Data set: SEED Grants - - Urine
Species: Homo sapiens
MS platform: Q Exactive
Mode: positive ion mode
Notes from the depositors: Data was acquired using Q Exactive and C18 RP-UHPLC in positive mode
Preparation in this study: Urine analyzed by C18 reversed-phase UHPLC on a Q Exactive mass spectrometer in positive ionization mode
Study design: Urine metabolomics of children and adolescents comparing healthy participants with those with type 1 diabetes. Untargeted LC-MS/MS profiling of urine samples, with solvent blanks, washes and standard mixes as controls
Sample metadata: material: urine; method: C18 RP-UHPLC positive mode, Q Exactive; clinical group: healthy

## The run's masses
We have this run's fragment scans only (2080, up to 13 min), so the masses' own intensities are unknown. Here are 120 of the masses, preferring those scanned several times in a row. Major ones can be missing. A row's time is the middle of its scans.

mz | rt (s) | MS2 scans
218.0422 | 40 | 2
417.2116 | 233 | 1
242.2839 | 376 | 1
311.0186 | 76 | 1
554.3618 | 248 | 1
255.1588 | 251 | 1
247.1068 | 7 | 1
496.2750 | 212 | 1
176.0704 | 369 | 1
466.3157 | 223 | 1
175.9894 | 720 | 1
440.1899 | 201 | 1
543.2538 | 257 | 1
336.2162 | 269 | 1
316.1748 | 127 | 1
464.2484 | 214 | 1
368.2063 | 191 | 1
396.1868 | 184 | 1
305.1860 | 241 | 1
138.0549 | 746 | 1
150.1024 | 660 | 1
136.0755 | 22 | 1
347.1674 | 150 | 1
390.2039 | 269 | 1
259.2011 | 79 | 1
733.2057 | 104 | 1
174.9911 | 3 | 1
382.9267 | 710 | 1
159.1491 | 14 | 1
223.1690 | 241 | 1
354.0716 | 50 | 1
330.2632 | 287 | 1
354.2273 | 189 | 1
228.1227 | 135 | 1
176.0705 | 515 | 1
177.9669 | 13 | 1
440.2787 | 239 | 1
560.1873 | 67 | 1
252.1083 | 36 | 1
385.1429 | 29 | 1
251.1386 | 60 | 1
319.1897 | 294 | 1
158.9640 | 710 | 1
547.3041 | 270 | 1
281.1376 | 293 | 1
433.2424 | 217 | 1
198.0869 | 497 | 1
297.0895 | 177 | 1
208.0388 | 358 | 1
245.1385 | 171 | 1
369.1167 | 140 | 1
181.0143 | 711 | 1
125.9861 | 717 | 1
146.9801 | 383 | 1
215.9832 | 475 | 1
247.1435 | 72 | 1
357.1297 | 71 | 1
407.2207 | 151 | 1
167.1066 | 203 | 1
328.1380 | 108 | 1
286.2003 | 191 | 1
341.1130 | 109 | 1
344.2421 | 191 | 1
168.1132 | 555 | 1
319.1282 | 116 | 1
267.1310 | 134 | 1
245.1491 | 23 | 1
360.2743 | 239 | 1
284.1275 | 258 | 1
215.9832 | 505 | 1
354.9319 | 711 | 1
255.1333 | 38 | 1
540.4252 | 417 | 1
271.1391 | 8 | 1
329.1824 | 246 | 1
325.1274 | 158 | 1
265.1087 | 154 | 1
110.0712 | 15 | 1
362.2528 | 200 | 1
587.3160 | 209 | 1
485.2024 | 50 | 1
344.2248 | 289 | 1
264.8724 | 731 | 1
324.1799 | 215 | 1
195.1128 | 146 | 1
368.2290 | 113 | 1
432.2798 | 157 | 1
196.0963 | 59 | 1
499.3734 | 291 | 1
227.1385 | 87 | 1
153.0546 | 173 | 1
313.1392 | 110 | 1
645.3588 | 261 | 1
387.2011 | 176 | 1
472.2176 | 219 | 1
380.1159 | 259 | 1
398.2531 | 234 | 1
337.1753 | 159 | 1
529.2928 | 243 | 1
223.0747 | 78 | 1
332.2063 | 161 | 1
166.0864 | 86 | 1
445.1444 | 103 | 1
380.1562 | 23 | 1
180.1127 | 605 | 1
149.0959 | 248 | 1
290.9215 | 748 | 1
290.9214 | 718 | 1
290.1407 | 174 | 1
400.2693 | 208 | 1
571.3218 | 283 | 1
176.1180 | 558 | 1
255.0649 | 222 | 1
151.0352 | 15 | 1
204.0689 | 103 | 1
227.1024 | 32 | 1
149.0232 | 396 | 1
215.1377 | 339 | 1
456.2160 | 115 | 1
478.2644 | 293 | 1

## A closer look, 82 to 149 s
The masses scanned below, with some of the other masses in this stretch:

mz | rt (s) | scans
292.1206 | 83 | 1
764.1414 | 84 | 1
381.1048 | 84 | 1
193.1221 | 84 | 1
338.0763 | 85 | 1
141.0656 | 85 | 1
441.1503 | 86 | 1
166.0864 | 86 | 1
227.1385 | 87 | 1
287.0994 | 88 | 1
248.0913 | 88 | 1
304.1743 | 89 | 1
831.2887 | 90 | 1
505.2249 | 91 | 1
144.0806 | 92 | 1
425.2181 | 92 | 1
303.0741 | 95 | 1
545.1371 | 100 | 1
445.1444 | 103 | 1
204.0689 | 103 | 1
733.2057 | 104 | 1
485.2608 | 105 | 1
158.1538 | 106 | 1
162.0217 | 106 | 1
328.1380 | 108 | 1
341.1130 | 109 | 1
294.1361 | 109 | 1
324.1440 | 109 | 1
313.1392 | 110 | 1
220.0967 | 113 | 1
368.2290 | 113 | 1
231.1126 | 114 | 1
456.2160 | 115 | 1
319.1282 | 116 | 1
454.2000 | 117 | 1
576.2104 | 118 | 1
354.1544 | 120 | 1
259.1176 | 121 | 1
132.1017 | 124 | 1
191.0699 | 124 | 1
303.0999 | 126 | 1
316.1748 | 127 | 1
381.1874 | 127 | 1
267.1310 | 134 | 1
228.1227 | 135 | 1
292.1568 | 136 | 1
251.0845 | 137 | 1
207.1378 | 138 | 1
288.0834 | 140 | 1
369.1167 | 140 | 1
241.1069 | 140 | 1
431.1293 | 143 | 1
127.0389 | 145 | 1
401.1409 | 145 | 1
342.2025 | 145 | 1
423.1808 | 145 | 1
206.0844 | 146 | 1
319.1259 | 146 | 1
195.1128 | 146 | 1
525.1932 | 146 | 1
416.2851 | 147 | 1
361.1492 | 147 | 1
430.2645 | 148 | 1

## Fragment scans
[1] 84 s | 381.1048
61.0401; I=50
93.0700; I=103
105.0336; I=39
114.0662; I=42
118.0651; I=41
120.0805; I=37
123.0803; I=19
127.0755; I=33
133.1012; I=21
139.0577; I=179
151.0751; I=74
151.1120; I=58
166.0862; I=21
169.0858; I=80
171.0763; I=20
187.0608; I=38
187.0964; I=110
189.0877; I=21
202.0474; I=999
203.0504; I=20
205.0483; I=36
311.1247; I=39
Tentative composition C18H18N2NaO6+. This ion alone may not settle the call.

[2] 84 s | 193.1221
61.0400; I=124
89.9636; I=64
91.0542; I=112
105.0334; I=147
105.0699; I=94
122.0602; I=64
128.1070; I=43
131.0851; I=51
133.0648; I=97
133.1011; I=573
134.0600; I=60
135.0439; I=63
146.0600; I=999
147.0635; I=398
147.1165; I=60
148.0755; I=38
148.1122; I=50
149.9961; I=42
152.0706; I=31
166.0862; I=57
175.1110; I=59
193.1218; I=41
Neutral losses: C2H4O2 to 133.1011. Likely formula C12H16O2 ([M+H]+, ion C12H17O2+). Much of the strong signal is not assigned to this ion.

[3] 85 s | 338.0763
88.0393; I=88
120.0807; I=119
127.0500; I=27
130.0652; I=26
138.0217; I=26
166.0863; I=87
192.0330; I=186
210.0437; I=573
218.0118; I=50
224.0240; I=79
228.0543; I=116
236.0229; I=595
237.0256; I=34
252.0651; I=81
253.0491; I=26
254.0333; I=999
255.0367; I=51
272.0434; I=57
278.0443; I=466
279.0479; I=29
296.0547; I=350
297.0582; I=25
Fragments with one fitting formula: 120.0807 C8H10N+, 88.0393 C3H6NO2+. No confident formula. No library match.

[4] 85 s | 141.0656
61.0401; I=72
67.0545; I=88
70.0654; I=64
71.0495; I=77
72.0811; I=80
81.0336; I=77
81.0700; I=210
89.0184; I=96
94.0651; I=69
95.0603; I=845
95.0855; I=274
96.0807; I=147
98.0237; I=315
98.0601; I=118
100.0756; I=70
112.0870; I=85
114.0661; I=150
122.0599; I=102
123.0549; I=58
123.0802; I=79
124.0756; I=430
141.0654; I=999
Neutral losses: HNCO to 98.0601, CH2O2 to 95.0603. Likely formula C6H8N2O2 ([M+H]+, ion C6H9N2O2+).

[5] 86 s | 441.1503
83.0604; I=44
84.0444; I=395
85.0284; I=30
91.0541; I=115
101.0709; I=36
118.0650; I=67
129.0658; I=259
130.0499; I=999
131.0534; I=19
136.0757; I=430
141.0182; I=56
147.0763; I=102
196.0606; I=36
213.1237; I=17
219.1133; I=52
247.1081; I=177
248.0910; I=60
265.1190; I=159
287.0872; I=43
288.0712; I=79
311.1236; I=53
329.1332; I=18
Likely formula C19H24N2O10 ([M+H]+, ion C19H25N2O10+).
Possible structures for C19H24N2O10 [M+H]+ (probability): NC(=O)CCC(NC(=O)Cc1ccccc1)C(=O)OC1OC(C(=O)O)C(O)C(O)C1O (in silico) (0.13); none of these (0.87)

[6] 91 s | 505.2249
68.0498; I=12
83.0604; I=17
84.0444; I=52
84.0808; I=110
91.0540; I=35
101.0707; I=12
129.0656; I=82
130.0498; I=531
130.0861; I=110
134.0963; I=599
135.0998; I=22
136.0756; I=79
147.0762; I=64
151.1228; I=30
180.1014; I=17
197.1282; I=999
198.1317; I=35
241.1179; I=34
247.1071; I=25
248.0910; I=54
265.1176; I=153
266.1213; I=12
Fragments with one fitting formula: 134.0963 C9H12N+, 130.0861 C6H12NO2+, 130.0498 C5H8NO3+, 129.0656 C5H9N2O2+, 84.0808 C5H10N+. No confident formula. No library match.

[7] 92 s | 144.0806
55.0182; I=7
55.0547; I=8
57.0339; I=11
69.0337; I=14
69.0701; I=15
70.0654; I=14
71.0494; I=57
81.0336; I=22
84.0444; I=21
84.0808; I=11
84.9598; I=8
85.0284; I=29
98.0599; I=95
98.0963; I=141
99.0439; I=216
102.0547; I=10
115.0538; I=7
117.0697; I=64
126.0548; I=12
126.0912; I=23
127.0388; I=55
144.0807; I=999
Neutral losses: HCN to 117.0697. Tentative composition C10H10N+. This spectrum alone may not be enough to confirm it.

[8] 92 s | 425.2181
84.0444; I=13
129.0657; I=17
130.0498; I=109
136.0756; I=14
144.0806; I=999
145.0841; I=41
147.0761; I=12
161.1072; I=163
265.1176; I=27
Fragments with one fitting formula: 161.1072 C10H13N2+, 144.0806 C10H10N+, 130.0498 C5H8NO3+. Formula candidates: C23H29N4O4+ 0.78. Top candidate: [M+H]+ of C23H28N4O4. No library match.

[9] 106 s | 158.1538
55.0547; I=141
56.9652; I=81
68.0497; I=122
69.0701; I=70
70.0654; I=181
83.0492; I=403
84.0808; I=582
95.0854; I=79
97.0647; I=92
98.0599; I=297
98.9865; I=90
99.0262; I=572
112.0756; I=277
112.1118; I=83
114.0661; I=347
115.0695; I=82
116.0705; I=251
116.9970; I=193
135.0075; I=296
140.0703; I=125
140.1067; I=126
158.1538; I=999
Neutral losses: C2H6O to 112.1118. Ion formula C9H20NO+; adduct and structure open.

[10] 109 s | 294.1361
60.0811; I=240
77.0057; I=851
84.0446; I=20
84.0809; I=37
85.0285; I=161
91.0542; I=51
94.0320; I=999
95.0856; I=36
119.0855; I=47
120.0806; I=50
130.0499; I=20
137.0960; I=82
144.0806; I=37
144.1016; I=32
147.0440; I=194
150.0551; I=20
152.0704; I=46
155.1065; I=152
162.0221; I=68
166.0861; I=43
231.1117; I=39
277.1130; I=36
Likely formula C12H23NO5S ([M+H]+, ion C12H24NO5S+). A better scan would help confirm this.

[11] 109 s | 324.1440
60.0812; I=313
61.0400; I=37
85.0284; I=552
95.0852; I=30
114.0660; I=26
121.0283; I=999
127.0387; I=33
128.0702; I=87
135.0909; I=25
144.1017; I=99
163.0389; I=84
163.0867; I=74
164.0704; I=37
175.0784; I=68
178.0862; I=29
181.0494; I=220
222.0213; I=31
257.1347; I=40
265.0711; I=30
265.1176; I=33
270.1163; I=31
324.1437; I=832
Tentative composition C16H22NO6+.

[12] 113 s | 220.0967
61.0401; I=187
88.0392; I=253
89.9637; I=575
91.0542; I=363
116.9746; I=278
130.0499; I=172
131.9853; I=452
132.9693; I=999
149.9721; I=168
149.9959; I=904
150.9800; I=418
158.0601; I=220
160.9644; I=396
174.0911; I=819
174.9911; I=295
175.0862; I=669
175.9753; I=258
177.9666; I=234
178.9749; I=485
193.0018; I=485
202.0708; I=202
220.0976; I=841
Neutral losses: CH2O2 to 174.0911, C5H7NO3 to 91.0542. Tentative composition C12H14NO3+. This ion alone may not settle the call. Much of the strong signal is not assigned to this ion.

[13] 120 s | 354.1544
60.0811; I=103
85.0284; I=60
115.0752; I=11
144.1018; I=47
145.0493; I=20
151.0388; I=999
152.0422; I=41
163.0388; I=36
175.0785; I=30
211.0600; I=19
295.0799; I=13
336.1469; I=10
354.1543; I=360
Likely formula C17H23NO7 ([M+H]+, ion C17H24NO7+).
Possible structures for C17H23NO7 [M+H]+ (probability): COc1cc(C(=O)CC(=O)OC(CC(=O)[O-])C[N+](C)(C)C)ccc1O (in silico) (0.19); none of these (0.81)

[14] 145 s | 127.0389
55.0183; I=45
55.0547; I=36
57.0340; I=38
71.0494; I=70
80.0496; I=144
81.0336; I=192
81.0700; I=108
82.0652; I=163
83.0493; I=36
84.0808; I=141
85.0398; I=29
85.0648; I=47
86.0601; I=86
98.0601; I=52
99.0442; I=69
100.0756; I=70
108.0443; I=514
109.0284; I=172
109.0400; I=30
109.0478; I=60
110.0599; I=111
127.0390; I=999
Neutral losses: H2O to 109.0284, CO to 99.0442, CH2O2 to 81.0336. Fragments with one fitting formula: 109.0284 C6H5O2+, 99.0442 C5H7O2+, 81.0336 C5H5O+, 71.0494 C4H7O+, 55.0183 C3H3O+. No confident formula. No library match.

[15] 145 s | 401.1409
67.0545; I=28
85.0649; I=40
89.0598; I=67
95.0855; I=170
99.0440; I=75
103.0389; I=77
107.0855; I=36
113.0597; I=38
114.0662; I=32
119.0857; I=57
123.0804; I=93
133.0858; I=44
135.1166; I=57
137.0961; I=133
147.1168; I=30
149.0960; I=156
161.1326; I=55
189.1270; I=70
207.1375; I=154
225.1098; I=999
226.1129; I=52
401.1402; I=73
Neutral losses: C6H8O6 to 225.1098. Tentative composition C16H26NaO10+.

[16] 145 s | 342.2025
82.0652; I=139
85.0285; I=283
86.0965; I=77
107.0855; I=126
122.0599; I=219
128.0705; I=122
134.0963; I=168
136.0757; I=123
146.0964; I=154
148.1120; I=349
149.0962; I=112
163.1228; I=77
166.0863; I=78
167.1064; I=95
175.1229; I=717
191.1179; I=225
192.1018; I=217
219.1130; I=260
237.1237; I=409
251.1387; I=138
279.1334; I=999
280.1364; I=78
Neutral losses: C3H9NO2 to 251.1387. Fragments with one fitting formula: 148.1120 C10H14N+, 146.0964 C10H12N+, 134.0963 C9H12N+, 122.0599 C7H8NO+, 85.0285 C4H5O2+. Formula candidates: C16H28N3O5+ 0.22. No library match.

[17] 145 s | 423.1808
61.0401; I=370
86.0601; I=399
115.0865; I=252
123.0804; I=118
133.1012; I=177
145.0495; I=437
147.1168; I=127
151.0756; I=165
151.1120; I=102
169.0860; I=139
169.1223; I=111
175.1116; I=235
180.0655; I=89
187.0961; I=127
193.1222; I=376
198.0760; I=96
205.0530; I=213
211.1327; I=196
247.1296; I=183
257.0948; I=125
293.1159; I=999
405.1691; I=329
Tentatively CC(C)(CO)C(O)C(=O)NCCC(=O)NCCSC(=O)CC(O)CCC(=O)O (C17H30N2O8S, [M+H]+).
Possible structures for C17H30N2O8S [M+H]+ (probability): CC(C)(CO)C(O)C(=O)NCCC(=O)NCCSC(=O)CC(O)CCC(=O)O (0.63); none of these (0.37)

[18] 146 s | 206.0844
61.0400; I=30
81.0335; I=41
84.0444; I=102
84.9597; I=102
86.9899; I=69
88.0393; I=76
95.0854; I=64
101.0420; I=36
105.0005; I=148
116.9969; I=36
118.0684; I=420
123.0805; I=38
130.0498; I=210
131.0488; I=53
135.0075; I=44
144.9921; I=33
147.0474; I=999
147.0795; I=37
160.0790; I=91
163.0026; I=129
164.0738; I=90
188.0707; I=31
Tentatively N-Acetyl-S-propyl-cysteine, CCCSCC(NC(C)=O)C(=O)O (C8H15NO3S, [M+H]+). Likely class: Carboxylic acids and derivatives.
Possible structures for C8H15NO3S [M+H]+ (probability): N-Acetyl-S-propyl-cysteine, CCCSCC(NC(C)=O)C(=O)O (0.65); none of these (0.35)

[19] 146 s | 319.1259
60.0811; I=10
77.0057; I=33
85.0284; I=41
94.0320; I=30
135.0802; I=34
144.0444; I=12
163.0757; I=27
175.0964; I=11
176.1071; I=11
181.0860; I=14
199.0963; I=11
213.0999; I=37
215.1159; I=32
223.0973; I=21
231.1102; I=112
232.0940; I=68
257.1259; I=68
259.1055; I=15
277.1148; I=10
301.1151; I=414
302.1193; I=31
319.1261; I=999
Neutral losses: H2O to 301.1151. Likely formula C14H20N2O5 ([M+Na]+, ion C14H20N2NaO5+).
Possible structures for C14H20N2O5 [M+Na]+ (probability): CC(=O)NC(CCCCn1c(C=O)ccc1CO)C(=O)O (in silico) (0.13); CC=CC1CC(C(=O)O)N2C(=O)CC(O)C(NC(C)=O)C12 (0.10); none of these (0.77)

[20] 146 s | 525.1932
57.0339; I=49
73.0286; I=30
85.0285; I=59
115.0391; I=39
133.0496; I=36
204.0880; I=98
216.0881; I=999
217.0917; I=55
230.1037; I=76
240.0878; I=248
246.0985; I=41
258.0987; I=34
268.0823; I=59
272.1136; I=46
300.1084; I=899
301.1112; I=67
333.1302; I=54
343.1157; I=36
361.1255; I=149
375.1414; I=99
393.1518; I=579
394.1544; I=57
Neutral losses: C5H8O4 to 393.1518. Tentatively COC(=O)NC(C(=O)OC)C(O)Cc1c(C)nc2n(C)c3c(ncn3C3OC(CO)C(O)C3O)c(=O)n12 (C21H28N6O10, [M+H]+).
Possible structures for C21H28N6O10 [M+H]+ (probability): COC(=O)NC(C(=O)OC)C(O)Cc1c(C)nc2n(C)c3c(ncn3C3OC(CO)C(O)C3O)c(=O)n12 (0.59); none of these (0.41)

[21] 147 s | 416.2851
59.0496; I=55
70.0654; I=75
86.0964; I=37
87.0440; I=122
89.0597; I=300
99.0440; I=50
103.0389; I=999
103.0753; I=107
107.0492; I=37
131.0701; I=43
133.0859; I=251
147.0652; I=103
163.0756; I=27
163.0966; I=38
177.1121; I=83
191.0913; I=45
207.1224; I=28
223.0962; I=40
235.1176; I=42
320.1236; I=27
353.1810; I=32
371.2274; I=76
Likely formula C18H38O9 ([M+NH4]+, ion C18H42NO9+). Likely class: Organooxygen compounds.

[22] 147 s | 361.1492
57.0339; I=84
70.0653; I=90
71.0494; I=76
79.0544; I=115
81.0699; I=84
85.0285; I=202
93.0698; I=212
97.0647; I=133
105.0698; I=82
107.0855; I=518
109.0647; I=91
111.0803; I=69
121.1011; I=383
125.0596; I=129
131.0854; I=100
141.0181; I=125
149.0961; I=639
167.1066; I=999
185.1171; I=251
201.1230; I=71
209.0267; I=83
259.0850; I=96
Neutral losses: C6H8O6 to 185.1171. Tentative composition C16H25O9+.

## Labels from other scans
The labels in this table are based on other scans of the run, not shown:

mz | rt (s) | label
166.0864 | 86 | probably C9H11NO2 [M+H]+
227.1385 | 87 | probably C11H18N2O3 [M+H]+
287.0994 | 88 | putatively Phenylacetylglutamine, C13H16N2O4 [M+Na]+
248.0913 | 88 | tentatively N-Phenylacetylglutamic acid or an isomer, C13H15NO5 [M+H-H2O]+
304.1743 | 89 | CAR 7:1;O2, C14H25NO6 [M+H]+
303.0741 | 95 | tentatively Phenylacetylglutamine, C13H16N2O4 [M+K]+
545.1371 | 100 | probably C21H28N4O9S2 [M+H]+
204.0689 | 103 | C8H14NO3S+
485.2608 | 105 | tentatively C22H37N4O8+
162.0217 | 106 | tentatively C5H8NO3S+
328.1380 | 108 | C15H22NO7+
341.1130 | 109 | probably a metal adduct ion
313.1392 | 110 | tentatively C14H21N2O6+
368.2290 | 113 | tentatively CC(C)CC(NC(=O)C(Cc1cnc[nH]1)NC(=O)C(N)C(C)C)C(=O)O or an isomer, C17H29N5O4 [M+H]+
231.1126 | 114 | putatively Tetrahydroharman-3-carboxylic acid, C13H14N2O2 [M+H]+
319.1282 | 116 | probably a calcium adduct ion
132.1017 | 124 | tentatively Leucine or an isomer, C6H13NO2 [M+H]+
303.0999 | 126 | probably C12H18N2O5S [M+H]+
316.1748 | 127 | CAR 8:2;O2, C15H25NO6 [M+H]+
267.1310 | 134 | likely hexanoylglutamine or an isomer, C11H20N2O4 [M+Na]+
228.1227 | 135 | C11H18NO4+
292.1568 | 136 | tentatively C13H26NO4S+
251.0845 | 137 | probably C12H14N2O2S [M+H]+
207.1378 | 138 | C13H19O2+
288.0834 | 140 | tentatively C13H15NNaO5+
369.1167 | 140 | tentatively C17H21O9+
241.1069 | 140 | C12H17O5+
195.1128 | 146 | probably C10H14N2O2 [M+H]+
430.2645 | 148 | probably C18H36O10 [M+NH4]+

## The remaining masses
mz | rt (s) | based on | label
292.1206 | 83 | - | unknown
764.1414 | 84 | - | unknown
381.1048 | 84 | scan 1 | tentatively C18H18N2NaO6+
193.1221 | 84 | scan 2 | probably C12H16O2 [M+H]+ (the spectrum may be mixed)
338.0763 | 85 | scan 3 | unknown
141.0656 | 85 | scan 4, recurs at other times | probably C6H8N2O2 [M+H]+ (perhaps background, or a peak's tail)
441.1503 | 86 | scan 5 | probably C19H24N2O10 [M+H]+
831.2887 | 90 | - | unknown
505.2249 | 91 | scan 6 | unknown
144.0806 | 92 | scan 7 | tentatively C10H10N+
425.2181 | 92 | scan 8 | unknown
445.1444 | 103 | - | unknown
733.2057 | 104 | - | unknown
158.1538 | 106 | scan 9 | probably C9H20NO+
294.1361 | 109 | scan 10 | probably C12H23NO5S [M+H]+
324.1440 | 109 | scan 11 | tentatively C16H22NO6+
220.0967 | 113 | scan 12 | tentatively C12H14NO3+ (the spectrum may be mixed)
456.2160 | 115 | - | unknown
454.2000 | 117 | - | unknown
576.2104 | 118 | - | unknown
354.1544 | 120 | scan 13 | probably C17H23NO7 [M+H]+
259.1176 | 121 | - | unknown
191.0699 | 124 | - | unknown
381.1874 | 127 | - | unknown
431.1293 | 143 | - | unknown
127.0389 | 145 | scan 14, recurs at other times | unknown (perhaps background, or a peak's tail)
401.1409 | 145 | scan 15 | tentatively C16H26NaO10+
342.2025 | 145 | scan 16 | unknown
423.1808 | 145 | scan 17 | tentatively CC(C)(CO)C(O)C(=O)NCCC(=O)NCCSC(=O)CC(O)CCC(=O)O, C17H30N2O8S [M+H]+
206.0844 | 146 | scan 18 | tentatively N-Acetyl-S-propyl-cysteine, C8H15NO3S [M+H]+
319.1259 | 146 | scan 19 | probably C14H20N2O5 [M+Na]+
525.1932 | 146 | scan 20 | tentatively COC(=O)NC(C(=O)OC)C(O)Cc1c(C)nc2n(C)c3c(ncn3C3OC(CO)C(O)C3O)c(=O)n12, C21H28N6O10 [M+H]+
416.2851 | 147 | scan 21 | probably C18H38O9 [M+NH4]+
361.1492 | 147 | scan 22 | tentatively C16H25O9+